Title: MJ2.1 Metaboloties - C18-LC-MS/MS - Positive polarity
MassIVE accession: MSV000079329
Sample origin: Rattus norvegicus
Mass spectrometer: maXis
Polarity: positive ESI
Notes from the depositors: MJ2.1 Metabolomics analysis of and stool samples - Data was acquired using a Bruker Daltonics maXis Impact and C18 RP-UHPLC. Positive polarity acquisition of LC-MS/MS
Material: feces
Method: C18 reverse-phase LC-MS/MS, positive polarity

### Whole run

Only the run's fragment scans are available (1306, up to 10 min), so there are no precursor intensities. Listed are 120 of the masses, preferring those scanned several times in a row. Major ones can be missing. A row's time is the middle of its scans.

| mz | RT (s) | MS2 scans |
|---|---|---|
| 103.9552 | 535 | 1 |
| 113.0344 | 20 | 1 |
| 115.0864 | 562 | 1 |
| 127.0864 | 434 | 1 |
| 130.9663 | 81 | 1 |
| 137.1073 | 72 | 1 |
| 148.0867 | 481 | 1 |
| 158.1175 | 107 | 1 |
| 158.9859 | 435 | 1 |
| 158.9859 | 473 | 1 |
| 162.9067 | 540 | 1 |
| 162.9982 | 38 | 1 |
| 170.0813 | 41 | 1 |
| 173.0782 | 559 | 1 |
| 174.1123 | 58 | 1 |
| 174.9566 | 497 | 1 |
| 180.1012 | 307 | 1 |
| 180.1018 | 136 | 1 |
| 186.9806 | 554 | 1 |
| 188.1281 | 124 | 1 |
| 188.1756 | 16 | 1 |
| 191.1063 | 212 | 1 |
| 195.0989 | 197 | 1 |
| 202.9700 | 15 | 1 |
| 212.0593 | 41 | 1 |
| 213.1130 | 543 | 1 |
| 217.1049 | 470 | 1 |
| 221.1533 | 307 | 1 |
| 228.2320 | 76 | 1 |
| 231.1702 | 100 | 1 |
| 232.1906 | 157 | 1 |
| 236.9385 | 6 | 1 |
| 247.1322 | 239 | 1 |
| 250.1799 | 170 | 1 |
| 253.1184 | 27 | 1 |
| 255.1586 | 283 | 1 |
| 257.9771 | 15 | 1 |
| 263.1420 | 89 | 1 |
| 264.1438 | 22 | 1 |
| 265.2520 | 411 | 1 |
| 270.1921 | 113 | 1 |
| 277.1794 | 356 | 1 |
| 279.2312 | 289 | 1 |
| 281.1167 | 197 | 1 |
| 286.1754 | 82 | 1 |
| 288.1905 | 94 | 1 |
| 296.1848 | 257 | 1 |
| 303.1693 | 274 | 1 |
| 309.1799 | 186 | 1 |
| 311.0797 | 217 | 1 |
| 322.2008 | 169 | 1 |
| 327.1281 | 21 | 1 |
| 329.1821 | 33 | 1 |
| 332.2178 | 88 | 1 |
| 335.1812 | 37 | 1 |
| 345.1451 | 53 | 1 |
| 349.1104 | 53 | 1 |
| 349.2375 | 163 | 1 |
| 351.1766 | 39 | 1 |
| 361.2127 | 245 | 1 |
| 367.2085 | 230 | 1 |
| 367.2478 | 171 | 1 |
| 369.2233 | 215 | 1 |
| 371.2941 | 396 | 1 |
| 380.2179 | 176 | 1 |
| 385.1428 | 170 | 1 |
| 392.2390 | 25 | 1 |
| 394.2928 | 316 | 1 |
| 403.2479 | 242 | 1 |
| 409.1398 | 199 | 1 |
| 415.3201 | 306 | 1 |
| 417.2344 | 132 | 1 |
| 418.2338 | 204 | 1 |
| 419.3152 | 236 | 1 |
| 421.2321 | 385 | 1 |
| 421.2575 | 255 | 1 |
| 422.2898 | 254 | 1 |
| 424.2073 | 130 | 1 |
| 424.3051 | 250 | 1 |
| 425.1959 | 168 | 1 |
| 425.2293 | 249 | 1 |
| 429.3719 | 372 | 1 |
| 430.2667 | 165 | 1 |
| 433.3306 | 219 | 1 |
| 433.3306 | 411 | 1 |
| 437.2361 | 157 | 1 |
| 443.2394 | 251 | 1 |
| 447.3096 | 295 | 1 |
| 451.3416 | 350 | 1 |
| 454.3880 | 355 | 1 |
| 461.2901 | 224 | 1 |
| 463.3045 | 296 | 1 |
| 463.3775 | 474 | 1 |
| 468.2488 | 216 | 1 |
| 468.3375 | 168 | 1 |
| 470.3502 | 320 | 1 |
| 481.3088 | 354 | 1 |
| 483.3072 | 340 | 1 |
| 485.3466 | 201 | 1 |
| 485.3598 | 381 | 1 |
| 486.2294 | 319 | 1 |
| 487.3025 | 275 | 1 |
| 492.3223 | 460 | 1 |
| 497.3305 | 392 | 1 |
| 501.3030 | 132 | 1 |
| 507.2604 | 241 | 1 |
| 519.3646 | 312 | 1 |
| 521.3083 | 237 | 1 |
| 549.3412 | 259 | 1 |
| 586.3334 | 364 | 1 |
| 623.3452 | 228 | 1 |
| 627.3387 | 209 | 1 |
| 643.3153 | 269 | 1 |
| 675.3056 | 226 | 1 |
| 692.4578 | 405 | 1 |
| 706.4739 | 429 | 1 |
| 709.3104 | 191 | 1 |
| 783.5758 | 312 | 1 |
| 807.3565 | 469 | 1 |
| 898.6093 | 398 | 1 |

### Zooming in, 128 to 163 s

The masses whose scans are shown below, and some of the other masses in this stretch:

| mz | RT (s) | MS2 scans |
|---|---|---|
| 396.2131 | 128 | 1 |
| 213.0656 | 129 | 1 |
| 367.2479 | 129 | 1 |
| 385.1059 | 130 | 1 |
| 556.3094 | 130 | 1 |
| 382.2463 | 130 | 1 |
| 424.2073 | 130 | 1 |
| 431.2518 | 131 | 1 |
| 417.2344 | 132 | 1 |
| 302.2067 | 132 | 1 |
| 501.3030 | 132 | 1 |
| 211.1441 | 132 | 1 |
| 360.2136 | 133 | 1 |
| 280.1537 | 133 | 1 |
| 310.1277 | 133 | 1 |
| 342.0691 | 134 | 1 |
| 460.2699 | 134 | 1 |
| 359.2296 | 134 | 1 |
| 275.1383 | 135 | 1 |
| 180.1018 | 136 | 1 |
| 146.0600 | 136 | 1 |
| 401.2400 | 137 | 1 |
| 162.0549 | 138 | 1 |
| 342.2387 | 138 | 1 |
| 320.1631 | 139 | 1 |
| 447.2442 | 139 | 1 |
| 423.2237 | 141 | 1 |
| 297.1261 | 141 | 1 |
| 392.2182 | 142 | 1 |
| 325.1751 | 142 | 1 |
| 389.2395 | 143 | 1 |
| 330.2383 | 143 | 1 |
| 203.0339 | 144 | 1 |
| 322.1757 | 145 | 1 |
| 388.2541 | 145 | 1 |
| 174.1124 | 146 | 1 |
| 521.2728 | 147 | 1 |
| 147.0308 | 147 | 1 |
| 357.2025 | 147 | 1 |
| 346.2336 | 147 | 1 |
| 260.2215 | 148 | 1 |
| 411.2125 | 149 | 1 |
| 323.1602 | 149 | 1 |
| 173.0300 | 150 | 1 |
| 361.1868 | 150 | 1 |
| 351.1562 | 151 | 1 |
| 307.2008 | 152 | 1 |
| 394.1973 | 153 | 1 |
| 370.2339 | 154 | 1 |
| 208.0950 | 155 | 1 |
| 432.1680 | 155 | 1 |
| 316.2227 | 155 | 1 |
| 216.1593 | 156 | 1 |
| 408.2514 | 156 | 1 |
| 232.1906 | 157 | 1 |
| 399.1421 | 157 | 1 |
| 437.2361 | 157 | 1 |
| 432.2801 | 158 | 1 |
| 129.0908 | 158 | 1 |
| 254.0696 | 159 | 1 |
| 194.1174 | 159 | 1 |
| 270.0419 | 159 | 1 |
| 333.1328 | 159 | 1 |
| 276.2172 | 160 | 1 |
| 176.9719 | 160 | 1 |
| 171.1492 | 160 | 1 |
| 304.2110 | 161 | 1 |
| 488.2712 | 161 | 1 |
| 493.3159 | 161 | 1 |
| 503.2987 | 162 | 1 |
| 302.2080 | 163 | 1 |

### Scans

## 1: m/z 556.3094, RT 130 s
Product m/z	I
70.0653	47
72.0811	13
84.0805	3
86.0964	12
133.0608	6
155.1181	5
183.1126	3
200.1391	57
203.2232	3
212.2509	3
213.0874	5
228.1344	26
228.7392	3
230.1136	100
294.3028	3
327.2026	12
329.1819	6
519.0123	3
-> Likely formula C24H41N7O8 ([M+H]+, ion C24H42N7O8+). Estimated probability 0.95.
Fragment ions:
- 70.0653: C4H8N+
- 72.0811: C4H10N+
- 86.0964: C5H12N+
- 133.0608: C4H9N2O3+
- 155.1181: C8H15N2O+
- 200.1391: C9H18N3O2+
- 228.1344: C10H18N3O3+
- 230.1136: C9H16N3O4+
- 329.1819: C14H25N4O5+
Chance of each structure for C24H41N7O8 [M+H]+:
- 12% CCC(C)C(NC(=O)C(N)CC(N)=O)C(=O)NC(C(=O)N1CCCC1C(=O)NC(CC(N)=O)C(=O)O)C(C)C (in silico)
- 3% CC(C)CC(NC(=O)C(N)CC(N)=O)C(=O)NC(C(=O)N1CCCC1C(=O)NC(CC(N)=O)C(=O)O)C(C)C (in silico)
- 85% not listed

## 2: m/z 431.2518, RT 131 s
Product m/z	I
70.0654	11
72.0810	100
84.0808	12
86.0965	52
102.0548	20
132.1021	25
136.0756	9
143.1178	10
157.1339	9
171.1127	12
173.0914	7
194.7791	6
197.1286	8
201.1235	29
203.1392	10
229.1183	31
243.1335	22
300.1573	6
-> Likely formula C19H34N4O7 ([M+H]+, ion C19H35N4O7+). Estimated probability 0.96.
Fragment ions:
- 70.0654: C4H8N+
- 72.0810: C4H10N+
- 84.0808: C5H10N+
- 86.0965: C5H12N+
- 102.0548: C4H8NO2+
- 132.1021: C6H14NO2+
- 136.0756: C8H10NO+
- 143.1178: C7H15N2O+
- 157.1339: C8H17N2O+
- 171.1127: C8H15N2O2+
- 173.0914: C7H13N2O3+
- 197.1286: C10H17N2O2+
- 201.1235: C9H17N2O3+
- 203.1392: C9H19N2O3+
- 229.1183: C10H17N2O4+
- 243.1335: C11H19N2O4+

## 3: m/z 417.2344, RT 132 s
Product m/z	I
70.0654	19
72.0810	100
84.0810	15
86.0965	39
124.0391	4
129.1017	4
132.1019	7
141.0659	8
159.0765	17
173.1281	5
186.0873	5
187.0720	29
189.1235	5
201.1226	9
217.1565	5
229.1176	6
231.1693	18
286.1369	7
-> Likely formula C18H32N4O7 ([M+H]+, ion C18H33N4O7+). Estimated probability 0.96.
Fragment ions:
- 70.0654: C4H8N+
- 72.0810: C4H10N+
- 84.0810: C5H10N+
- 86.0965: C5H12N+
- 124.0391: C6H6NO2+
- 129.1017: C6H13N2O+
- 132.1019: C6H14NO2+
- 141.0659: C6H9N2O2+
- 159.0765: C6H11N2O3+
- 173.1281: C8H17N2O2+
- 186.0873: C7H12N3O3+
- 187.0720: C7H11N2O4+
- 189.1235: C8H17N2O3+
- 201.1226: C9H17N2O3+
- 229.1176: C10H17N2O4+

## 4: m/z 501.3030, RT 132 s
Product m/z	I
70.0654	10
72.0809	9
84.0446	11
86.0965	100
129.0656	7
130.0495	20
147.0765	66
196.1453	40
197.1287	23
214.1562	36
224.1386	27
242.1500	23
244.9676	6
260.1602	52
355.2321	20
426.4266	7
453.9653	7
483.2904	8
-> Likely formula C22H40N6O7 ([M+H]+, ion C22H41N6O7+). Estimated probability 0.97.
Fragment ions:
- 70.0654: C4H8N+
- 72.0809: C4H10N+
- 84.0446: C4H6NO+
- 86.0965: C5H12N+
- 129.0656: C5H9N2O2+
- 130.0495: C5H8NO3+
- 147.0765: C5H11N2O3+
- 196.1453: C10H18N3O+
- 197.1287: C10H17N2O2+
- 224.1386: C11H18N3O2+
- 242.1500: C11H20N3O3+
- 260.1602: C11H22N3O4+
Chance of each structure for C22H40N6O7 [M+H]+:
- 11% CC(C)CC(NC(=O)C(N)CCC(N)=O)C(=O)NC(CC(C)C)C(=O)NC(CCC(N)=O)C(=O)O (in silico)
- 4% CCC(C)C(NC(=O)C(N)CCC(N)=O)C(=O)NC(CC(C)C)C(=O)NC(CCC(N)=O)C(=O)O (in silico)
- 85% not listed

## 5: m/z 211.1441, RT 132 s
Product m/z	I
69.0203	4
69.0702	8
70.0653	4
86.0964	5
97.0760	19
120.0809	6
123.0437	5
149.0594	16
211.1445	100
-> Likely formula C11H18N2O2 ([M+H]+, ion C11H19N2O2+). Estimated probability 1.00.
Fragment ions:
- 69.0702: C5H9+
- 70.0653: C4H8N+
- 86.0964: C5H12N+
- 97.0760: C5H9N2+
- 120.0809: C8H10N+ (loss of C3H9NO2)
- 123.0437: C7H7O2+ (loss of C4H12N2)
- 211.1445: C11H19N2O2+ (precursor)

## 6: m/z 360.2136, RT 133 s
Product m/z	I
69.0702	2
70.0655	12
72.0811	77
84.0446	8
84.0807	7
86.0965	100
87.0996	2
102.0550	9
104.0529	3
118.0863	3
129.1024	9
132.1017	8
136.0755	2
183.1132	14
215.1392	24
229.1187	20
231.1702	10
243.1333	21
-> Likely formula C16H29N3O6 ([M+H]+, ion C16H30N3O6+). Estimated probability 0.98.
Fragment ions:
- 70.0655: C4H8N+
- 72.0811: C4H10N+
- 84.0446: C4H6NO+
- 84.0807: C5H10N+
- 86.0965: C5H12N+
- 102.0550: C4H8NO2+
- 129.1024: C6H13N2O+
- 132.1017: C6H14NO2+
- 183.1132: C9H15N2O2+
- 215.1392: C10H19N2O3+
- 229.1187: C10H17N2O4+
- 231.1702: C11H23N2O3+
- 243.1333: C11H19N2O4+
Chance of each structure for C16H29N3O6 [M+H]+:
- 43% Ile-Glu-Val, CCC(C)C(N)C(=O)NC(CCC(=O)O)C(=O)NC(C(=O)O)C(C)C
- 9% Leu-Glu-Val, CC(C)CC(N)C(=O)NC(CCC(=O)O)C(=O)NC(C(=O)O)C(C)C
- 48% not listed

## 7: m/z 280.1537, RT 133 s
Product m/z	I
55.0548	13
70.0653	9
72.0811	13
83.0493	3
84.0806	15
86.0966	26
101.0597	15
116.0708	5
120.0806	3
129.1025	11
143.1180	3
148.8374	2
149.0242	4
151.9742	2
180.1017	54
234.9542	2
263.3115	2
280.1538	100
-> Ion formula C15H22NO4+; adduct and structure open. Estimated probability 0.99.
Fragment ions:
- 55.0548: C4H7+
- 70.0653: C4H8N+
- 72.0811: C4H10N+
- 83.0493: C5H7O+
- 84.0806: C5H10N+
- 86.0966: C5H12N+
- 101.0597: C5H9O2+
- 116.0708: C5H10NO2+
- 120.0806: C8H10N+
- 149.0242: C8H5O3+
- 180.1017: C10H14NO2+
- 280.1538: C15H22NO4+ (precursor)

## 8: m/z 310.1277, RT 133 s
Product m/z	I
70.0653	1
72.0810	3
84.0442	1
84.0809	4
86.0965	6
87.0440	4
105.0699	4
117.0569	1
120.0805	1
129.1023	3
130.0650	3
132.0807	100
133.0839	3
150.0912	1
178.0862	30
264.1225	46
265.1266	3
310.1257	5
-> Level 4: C15H19NO6 | [M+H]+.
Fragment ions:
- 84.0809: C5H10N+
- 86.0965: C5H12N+
- 132.0807: C9H10N+
- 178.0862: C10H12NO2+
- 264.1225: C14H18NO4+ (loss of CH2O2)
- 310.1257: C15H20NO6+ (precursor)

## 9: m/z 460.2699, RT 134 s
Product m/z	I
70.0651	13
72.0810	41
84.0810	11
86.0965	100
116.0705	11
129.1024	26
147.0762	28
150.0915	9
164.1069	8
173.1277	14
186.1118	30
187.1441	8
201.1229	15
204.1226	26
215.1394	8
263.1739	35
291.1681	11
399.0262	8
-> Low-mass fragments fit 164.1069 C10H14NO+, 150.0915 C9H12NO+, 147.0762 C5H11N2O3+, 129.1024 C6H13N2O+, 116.0705 C5H10NO2+, 86.0965 C5H12N+, 84.0810 C5H10N+, 72.0810 C4H10N+, 70.0651 C4H8N+. Often a marker: 86.0965 (leucine or isoleucine immonium); isomers are possible.

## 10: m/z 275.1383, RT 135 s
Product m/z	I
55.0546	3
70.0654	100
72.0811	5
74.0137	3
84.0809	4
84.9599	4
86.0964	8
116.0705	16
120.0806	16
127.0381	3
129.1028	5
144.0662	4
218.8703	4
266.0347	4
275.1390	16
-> Best ion formula, uncertain: C15H19N2O3+. Estimated probability 0.73.
Fragment ions:
- 70.0654: C4H8N+
- 72.0811: C4H10N+
- 84.0809: C5H10N+
- 86.0964: C5H12N+
- 116.0705: C5H10NO2+
- 120.0806: C8H10N+
- 129.1028: C6H13N2O+
- 144.0662: C6H10NO3+
- 275.1390: C15H19N2O3+ (precursor)
Chance of each structure for C15H18N2O3 [M+H]+:
- 9% O=C(O)C1Cc2ccccc2CN1C(=O)C1CCCN1
- 4% O=C(NC1(C(=O)O)Cc2ccccc2C1)C1CCCN1 (in silico)
- 87% not listed

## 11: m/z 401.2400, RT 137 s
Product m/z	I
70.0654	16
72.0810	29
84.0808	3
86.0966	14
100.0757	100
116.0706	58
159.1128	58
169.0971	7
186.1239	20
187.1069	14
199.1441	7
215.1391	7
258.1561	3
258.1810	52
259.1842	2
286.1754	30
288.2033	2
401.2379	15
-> Likely formula C18H32N4O6 ([M+H]+, ion C18H33N4O6+). Estimated probability 0.98.
Fragment ions:
- 70.0654: C4H8N+
- 72.0810: C4H10N+
- 86.0966: C5H12N+
- 100.0757: C5H10NO+
- 116.0706: C5H10NO2+
- 159.1128: C7H15N2O2+
- 169.0971: C8H13N2O2+
- 186.1239: C8H16N3O2+
- 187.1069: C8H15N2O3+
- 199.1441: C10H19N2O2+
- 215.1391: C10H19N2O3+
- 258.1810: C12H24N3O3+
- 286.1754: C13H24N3O4+
- 401.2379: C18H33N4O6+ (precursor)

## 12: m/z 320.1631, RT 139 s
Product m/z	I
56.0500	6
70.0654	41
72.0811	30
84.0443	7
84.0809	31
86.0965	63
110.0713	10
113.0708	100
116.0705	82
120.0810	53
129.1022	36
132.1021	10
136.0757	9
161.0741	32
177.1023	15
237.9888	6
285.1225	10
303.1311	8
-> Best ion formula, uncertain: C13H26N3O4S+. Estimated probability 0.76.
Fragment ions:
- 56.0500: C3H6N+
- 70.0654: C4H8N+
- 72.0811: C4H10N+
- 84.0443: C4H6NO+
- 84.0809: C5H10N+
- 86.0965: C5H12N+
- 110.0713: C5H8N3+
- 113.0708: C5H9N2O+
- 116.0705: C5H10NO2+
- 120.0810: C8H10N+
- 129.1022: C6H13N2O+
- 132.1021: C6H14NO2+
- 136.0757: C8H10NO+
- 161.0741: C6H13N2OS+
- 177.1023: C10H13N2O+
Chance of each structure for C13H25N3O4S [M+H]+:
- 12% Gly-Met-Ile, CCC(C)C(NC(=O)C(CCSC)NC(=O)CN)C(=O)O
- 88% not listed

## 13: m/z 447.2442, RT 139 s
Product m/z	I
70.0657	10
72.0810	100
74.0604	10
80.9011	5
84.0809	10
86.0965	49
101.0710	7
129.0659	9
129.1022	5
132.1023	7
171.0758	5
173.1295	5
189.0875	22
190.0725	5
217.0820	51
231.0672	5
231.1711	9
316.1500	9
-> Likely formula C19H34N4O8 ([M+H]+, ion C19H35N4O8+). Estimated probability 0.99.
Fragment ions:
- 70.0657: C4H8N+
- 72.0810: C4H10N+
- 74.0604: C3H8NO+
- 84.0809: C5H10N+
- 86.0965: C5H12N+
- 101.0710: C4H9N2O+
- 129.0659: C5H9N2O2+
- 129.1022: C6H13N2O+
- 132.1023: C6H14NO2+
- 171.0758: C7H11N2O3+
- 189.0875: C7H13N2O4+
- 217.0820: C8H13N2O5+
- 231.1711: C11H23N2O3+
- 316.1500: C13H22N3O6+

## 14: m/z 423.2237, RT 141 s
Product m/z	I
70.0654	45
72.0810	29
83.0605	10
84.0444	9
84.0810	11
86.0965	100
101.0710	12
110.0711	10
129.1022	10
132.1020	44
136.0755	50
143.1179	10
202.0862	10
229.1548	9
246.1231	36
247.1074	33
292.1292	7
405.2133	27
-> Likely formula C20H30N4O6 ([M+H]+, ion C20H31N4O6+). Estimated probability 0.99.
Fragment ions:
- 70.0654: C4H8N+
- 72.0810: C4H10N+
- 83.0605: C4H7N2+
- 84.0444: C4H6NO+
- 84.0810: C5H10N+
- 86.0965: C5H12N+
- 101.0710: C4H9N2O+
- 110.0711: C5H8N3+
- 129.1022: C6H13N2O+
- 132.1020: C6H14NO2+
- 136.0755: C8H10NO+
- 143.1179: C7H15N2O+
- 202.0862: C12H12NO2+
- 229.1548: C11H21N2O3+
- 246.1231: C13H16N3O2+
- 247.1074: C13H15N2O3+
- 292.1292: C14H18N3O4+
- 405.2133: C20H29N4O5+ (loss of H2O)
Chance of each structure for C20H30N4O6 [M+H]+:
- 17% Gln-Tyr-Leu, CC(C)CC(NC(=O)C(Cc1ccc(O)cc1)NC(=O)C(N)CCC(N)=O)C(=O)O
- 14% Gln-Tyr-Ile, CCC(C)C(NC(=O)C(Cc1ccc(O)cc1)NC(=O)C(N)CCC(N)=O)C(=O)O
- 69% not listed

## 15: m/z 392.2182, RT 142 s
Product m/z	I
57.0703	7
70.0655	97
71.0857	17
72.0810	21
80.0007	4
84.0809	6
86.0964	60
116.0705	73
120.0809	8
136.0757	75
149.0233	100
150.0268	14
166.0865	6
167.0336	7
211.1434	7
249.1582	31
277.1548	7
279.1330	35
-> [M+H]+ of C20H29N3O5; a weak lead is Tyr-Leu-Pro, CC(C)CC(NC(=O)C(N)Cc1ccc(O)cc1)C(=O)N1CCCC1C(=O)O or something close to it. Estimated probability 0.52. Class: Carboxylic acids and derivatives.
Fragment ions:
- 57.0703: C4H9+
- 70.0655: C4H8N+
- 71.0857: C5H11+
- 72.0810: C4H10N+
- 84.0809: C5H10N+
- 86.0964: C5H12N+
- 116.0705: C5H10NO2+
- 120.0809: C8H10N+
- 136.0757: C8H10NO+
- 149.0233: C8H5O3+
- 166.0865: C9H12NO2+
- 167.0336: C8H7O4+
- 211.1434: C11H19N2O2+
- 277.1548: C15H21N2O3+
- 279.1330: C14H19N2O4+

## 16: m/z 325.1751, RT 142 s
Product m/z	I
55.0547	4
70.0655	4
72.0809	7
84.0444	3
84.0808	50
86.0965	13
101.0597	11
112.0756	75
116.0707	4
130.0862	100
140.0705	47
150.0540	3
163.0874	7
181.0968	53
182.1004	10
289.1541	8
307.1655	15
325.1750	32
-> Best ion formula, uncertain: C16H25N2O5+. Estimated probability 0.63.
Fragment ions:
- 55.0547: C4H7+
- 72.0809: C4H10N+
- 84.0808: C5H10N+
- 86.0965: C5H12N+
- 101.0597: C5H9O2+
- 112.0756: C6H10NO+
- 130.0862: C6H12NO2+
- 140.0705: C7H10NO2+
- 163.0874: C9H11N2O+
- 181.0968: C9H13N2O2+
- 289.1541: C16H21N2O3+ (loss of 2 H2O)
- 307.1655: C16H23N2O4+ (loss of H2O)
- 325.1750: C16H25N2O5+ (precursor)

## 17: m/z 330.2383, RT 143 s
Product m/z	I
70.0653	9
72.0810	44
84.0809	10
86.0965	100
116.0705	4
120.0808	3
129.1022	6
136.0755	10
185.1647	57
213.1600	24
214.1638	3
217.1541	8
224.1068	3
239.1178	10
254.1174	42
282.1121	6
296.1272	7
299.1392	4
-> Likely formula C16H31N3O4 ([M+H]+, ion C16H32N3O4+). Estimated probability 0.97.
Fragment ions:
- 70.0653: C4H8N+
- 72.0810: C4H10N+
- 84.0809: C5H10N+
- 86.0965: C5H12N+
- 129.1022: C6H13N2O+
- 136.0755: C8H10NO+
- 185.1647: C10H21N2O+
- 213.1600: C11H21N2O2+
- 217.1541: C10H21N2O3+

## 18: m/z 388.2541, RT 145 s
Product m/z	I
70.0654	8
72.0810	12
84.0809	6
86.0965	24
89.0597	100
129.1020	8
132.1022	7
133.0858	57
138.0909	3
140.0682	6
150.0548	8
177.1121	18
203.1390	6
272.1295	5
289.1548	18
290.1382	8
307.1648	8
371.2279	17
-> Ion formula C16H38NO9+; adduct and structure open. Estimated probability 0.99. Class: Organooxygen compounds.
Fragment ions:
- 89.0597: C4H9O2+
- 133.0858: C6H13O3+
- 150.0548: C8H8NO2+
- 177.1121: C8H17O4+
- 371.2279: C16H35O9+ (loss of NH3)

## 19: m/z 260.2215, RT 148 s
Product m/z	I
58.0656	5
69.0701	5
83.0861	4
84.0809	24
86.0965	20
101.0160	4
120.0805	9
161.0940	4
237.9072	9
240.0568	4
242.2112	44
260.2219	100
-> Ion formula C14H30NO3+; adduct and structure open. Estimated probability 0.96.
Fragment ions:
- 58.0656: C3H8N+
- 69.0701: C5H9+
- 83.0861: C6H11+
- 84.0809: C5H10N+
- 86.0965: C5H12N+
- 120.0805: C8H10N+
- 242.2112: C14H28NO2+ (loss of H2O)
- 260.2219: C14H30NO3+ (precursor)

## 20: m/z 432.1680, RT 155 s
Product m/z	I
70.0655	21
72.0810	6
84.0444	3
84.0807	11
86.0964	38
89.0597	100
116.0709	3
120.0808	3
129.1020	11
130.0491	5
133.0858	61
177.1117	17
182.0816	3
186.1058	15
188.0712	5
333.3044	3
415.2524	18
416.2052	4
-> Low-mass fragments fit 133.0858 C6H13O3+, 129.1020 C6H13N2O+, 89.0597 C4H9O2+, 86.0964 C5H12N+, 84.0807 C5H10N+, 72.0810 C4H10N+, 70.0655 C4H8N+. Often a marker: 133.0858 (polyethylene glycol unit), 89.0597 (polyethylene glycol unit), 86.0964 (leucine or isoleucine immonium); isomers are possible.

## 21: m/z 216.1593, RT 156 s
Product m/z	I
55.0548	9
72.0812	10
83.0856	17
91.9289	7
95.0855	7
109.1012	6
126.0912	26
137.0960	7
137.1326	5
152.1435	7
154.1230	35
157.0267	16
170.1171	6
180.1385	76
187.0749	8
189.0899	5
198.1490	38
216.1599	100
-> Ion formula C11H22NO3+; adduct and structure open. Estimated probability 1.00.
Fragment ions:
- 55.0548: C4H7+
- 72.0812: C4H10N+
- 83.0856: C6H11+
- 95.0855: C7H11+
- 109.1012: C8H13+
- 126.0912: C7H12NO+ (loss of C4H10O2)
- 137.0960: C9H13O+
- 137.1326: C10H17+ (loss of CH5NO3)
- 152.1435: C10H18N+ (loss of CH2O2 + H2O)
- 154.1230: C9H16NO+ (loss of C2H6O2)
- 170.1171: C9H16NO2+ (loss of C2H6O)
- 180.1385: C11H18NO+ (loss of 2 H2O)
- 198.1490: C11H20NO2+ (loss of H2O)
- 216.1599: C11H22NO3+ (precursor)

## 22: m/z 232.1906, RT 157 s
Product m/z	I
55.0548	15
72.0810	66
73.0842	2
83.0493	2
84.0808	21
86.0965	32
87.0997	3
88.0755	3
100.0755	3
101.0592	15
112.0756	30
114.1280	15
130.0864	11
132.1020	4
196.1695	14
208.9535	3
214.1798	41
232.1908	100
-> Likely formula C12H25NO3 ([M+H]+, ion C12H26NO3+). Estimated probability 0.99.
Fragment ions:
- 55.0548: C4H7+
- 72.0810: C4H10N+
- 84.0808: C5H10N+
- 86.0965: C5H12N+
- 100.0755: C5H10NO+
- 101.0592: C5H9O2+
- 112.0756: C6H10NO+
- 114.1280: C7H16N+
- 130.0864: C6H12NO2+
- 132.1020: C6H14NO2+
- 196.1695: C12H22NO+ (loss of 2 H2O)
- 214.1798: C12H24NO2+ (loss of H2O)
- 232.1908: C12H26NO3+ (precursor)

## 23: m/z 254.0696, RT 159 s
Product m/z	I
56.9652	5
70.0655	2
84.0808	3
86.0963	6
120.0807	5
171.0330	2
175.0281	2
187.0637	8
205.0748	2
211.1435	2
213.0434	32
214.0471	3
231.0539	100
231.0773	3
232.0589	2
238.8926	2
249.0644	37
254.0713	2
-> Reads as metal adduct ion. Estimated probability 0.73.

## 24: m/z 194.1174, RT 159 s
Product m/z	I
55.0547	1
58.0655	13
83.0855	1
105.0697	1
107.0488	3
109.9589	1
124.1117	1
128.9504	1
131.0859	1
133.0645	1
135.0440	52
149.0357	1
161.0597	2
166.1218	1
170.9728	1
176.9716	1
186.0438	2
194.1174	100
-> Tentatively (4-carboxyphenyl)methyl-trimethylazanium, C[N+](C)(C)Cc1ccc(C(=O)O)cc1 (C11H16NO2, [M]+). Estimated probability 0.56.
Fragment ions:
- 58.0655: C3H8N+
- 107.0488: C7H7O+ (loss of C4H9NO)
- 135.0440: C8H7O2+ (loss of C3H9N)
- 194.1174: C11H16NO2+ (precursor)
Chance of each structure for C11H16NO2 [M]+:
- 56% (4-carboxyphenyl)methyl-trimethylazanium, C[N+](C)(C)Cc1ccc(C(=O)O)cc1
- 6% (3-carboxyphenyl)methyl-trimethylazanium, C[N+](C)(C)Cc1cccc(C(=O)O)c1
- 38% not listed

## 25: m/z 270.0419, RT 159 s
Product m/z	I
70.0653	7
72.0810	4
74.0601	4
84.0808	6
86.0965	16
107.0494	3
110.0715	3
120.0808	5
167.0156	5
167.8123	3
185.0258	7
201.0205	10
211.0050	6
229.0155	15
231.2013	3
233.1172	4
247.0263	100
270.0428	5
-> Probably not a sample metabolite as such: iron adduct ion, FeC10H16NO4+. Estimated probability 0.66.

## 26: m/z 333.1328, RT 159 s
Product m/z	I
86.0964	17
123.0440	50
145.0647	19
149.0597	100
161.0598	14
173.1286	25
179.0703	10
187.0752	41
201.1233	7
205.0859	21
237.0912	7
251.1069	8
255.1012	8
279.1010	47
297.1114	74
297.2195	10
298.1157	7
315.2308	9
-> Neutral losses: 2 H2O to 297.1114, 3 H2O to 279.1010, C6H10O4 to 187.0752. Low-mass fragments fit 173.1286 C8H17N2O2+, 123.0440 C7H7O2+, 86.0964 C5H12N+. Often a marker: 86.0964 (leucine or isoleucine immonium); isomers are possible.

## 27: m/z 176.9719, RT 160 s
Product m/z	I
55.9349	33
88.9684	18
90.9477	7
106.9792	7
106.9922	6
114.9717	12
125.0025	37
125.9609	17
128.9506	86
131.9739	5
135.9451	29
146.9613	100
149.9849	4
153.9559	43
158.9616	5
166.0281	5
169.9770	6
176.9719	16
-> Reads as inorganic or metal-containing ion. Estimated probability 0.80.

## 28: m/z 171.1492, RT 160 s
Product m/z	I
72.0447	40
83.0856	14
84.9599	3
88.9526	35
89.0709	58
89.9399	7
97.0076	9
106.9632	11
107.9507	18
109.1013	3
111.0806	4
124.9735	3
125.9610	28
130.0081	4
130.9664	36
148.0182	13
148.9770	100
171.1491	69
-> Best ion formula, uncertain: C9H19N2O+. Much of the strong signal is not assigned to this ion.

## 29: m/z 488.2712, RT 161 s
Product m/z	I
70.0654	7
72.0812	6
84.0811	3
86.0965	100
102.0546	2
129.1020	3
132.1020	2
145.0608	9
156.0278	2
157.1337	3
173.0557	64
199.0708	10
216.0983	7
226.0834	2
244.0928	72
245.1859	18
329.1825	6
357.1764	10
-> Best ion formula, uncertain: C21H38N5O8+. Estimated probability 0.61.
Fragment ions:
- 70.0654: C4H8N+
- 72.0812: C4H10N+
- 86.0965: C5H12N+
- 145.0608: C5H9N2O3+
- 173.0557: C6H9N2O4+
- 199.0708: C8H11N2O4+
- 216.0983: C8H14N3O4+
- 244.0928: C9H14N3O5+
- 245.1859: C12H25N2O3+
- 329.1825: C14H25N4O5+
- 357.1764: C15H25N4O6+

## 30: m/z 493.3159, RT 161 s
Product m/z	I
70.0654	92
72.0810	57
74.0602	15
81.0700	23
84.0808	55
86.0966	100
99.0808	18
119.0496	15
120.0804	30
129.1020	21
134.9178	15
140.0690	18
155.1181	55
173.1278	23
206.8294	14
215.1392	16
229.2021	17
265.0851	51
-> Low-mass fragments fit 155.1181 C8H15N2O+, 129.1020 C6H13N2O+, 120.0804 C8H10N+, 99.0808 C6H11O+, 86.0966 C5H12N+, 84.0808 C5H10N+, 81.0700 C6H9+, 74.0602 C3H8NO+, 72.0810 C4H10N+, 70.0654 C4H8N+. Often a marker: 120.0804 (phenylalanine immonium), 86.0966 (leucine or isoleucine immonium), 84.0808 (lysine or pipecolate immonium); isomers are possible.

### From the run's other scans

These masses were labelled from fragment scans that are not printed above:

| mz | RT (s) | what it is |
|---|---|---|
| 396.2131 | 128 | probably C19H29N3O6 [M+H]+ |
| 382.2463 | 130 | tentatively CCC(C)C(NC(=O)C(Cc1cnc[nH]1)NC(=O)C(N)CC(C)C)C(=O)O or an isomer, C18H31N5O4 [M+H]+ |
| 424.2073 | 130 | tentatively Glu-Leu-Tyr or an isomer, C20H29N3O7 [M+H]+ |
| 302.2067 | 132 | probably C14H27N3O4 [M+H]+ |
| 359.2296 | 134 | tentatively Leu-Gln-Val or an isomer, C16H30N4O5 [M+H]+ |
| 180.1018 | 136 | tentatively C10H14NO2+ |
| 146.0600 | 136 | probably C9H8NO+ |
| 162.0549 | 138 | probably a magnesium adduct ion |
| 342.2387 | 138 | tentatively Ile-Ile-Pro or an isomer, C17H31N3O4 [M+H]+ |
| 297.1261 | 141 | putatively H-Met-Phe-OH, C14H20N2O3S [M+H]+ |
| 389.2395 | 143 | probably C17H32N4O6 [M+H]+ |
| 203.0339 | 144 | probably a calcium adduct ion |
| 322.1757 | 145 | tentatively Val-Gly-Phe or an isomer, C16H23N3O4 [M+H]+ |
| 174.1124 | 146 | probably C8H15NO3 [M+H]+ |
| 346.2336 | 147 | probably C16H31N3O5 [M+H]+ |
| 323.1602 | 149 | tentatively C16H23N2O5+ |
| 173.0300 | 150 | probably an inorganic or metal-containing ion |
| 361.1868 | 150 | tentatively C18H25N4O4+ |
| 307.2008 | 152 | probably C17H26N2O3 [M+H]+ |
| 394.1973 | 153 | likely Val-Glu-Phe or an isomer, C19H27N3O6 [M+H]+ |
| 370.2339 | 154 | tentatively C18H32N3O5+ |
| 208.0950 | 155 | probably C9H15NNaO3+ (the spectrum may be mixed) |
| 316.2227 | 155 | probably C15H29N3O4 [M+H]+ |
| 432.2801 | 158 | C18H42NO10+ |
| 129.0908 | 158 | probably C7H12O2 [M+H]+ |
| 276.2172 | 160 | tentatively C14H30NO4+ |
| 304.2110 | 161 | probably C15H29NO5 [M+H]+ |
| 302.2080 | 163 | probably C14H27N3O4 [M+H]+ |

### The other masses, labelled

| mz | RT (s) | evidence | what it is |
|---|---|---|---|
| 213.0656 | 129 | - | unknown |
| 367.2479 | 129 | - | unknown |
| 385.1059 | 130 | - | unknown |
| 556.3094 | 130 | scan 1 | probably C24H41N7O8 [M+H]+ |
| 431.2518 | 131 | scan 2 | probably C19H34N4O7 [M+H]+ |
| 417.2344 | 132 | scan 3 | probably C18H32N4O7 [M+H]+ |
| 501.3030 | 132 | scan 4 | probably C22H40N6O7 [M+H]+ |
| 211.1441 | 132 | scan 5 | probably C11H18N2O2 [M+H]+ |
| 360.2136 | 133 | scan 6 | probably C16H29N3O6 [M+H]+ |
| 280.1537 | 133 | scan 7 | C15H22NO4+ |
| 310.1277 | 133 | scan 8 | probably C15H19NO6 [M+H]+ |
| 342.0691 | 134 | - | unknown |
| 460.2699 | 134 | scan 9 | unknown |
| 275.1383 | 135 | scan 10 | tentatively C15H19N2O3+ |
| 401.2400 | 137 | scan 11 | probably C18H32N4O6 [M+H]+ |
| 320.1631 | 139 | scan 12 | tentatively C13H26N3O4S+ |
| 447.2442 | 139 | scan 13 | probably C19H34N4O8 [M+H]+ |
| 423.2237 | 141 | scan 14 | probably C20H30N4O6 [M+H]+ |
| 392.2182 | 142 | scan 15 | tentatively Tyr-Leu-Pro or an isomer, C20H29N3O5 [M+H]+ |
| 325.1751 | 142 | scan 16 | tentatively C16H25N2O5+ |
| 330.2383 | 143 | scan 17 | probably C16H31N3O4 [M+H]+ |
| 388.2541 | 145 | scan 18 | C16H38NO9+ |
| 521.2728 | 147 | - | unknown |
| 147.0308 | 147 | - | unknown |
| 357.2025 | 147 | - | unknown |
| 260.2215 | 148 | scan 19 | C14H30NO3+ |
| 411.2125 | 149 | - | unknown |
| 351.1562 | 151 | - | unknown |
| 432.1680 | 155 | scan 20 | unknown |
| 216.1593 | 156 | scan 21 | C11H22NO3+ |
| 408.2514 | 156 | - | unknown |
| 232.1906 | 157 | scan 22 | probably C12H25NO3 [M+H]+ |
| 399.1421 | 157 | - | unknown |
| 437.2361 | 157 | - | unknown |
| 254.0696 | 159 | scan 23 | probably a metal adduct ion |
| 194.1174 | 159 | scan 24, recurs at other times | tentatively (4-carboxyphenyl)methyl-trimethylazanium, C11H16NO2 [M]+, usually a lab contaminant (perhaps background, or a peak's tail) |
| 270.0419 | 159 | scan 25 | probably an iron adduct ion |
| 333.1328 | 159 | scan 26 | unknown |
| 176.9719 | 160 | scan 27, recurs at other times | probably an inorganic or metal-containing ion (perhaps background, or a peak's tail) |
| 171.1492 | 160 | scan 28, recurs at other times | tentatively C9H19N2O+ (the spectrum may be mixed) (perhaps background, or a peak's tail) |
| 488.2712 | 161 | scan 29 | tentatively C21H38N5O8+ |
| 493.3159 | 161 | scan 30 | unknown |
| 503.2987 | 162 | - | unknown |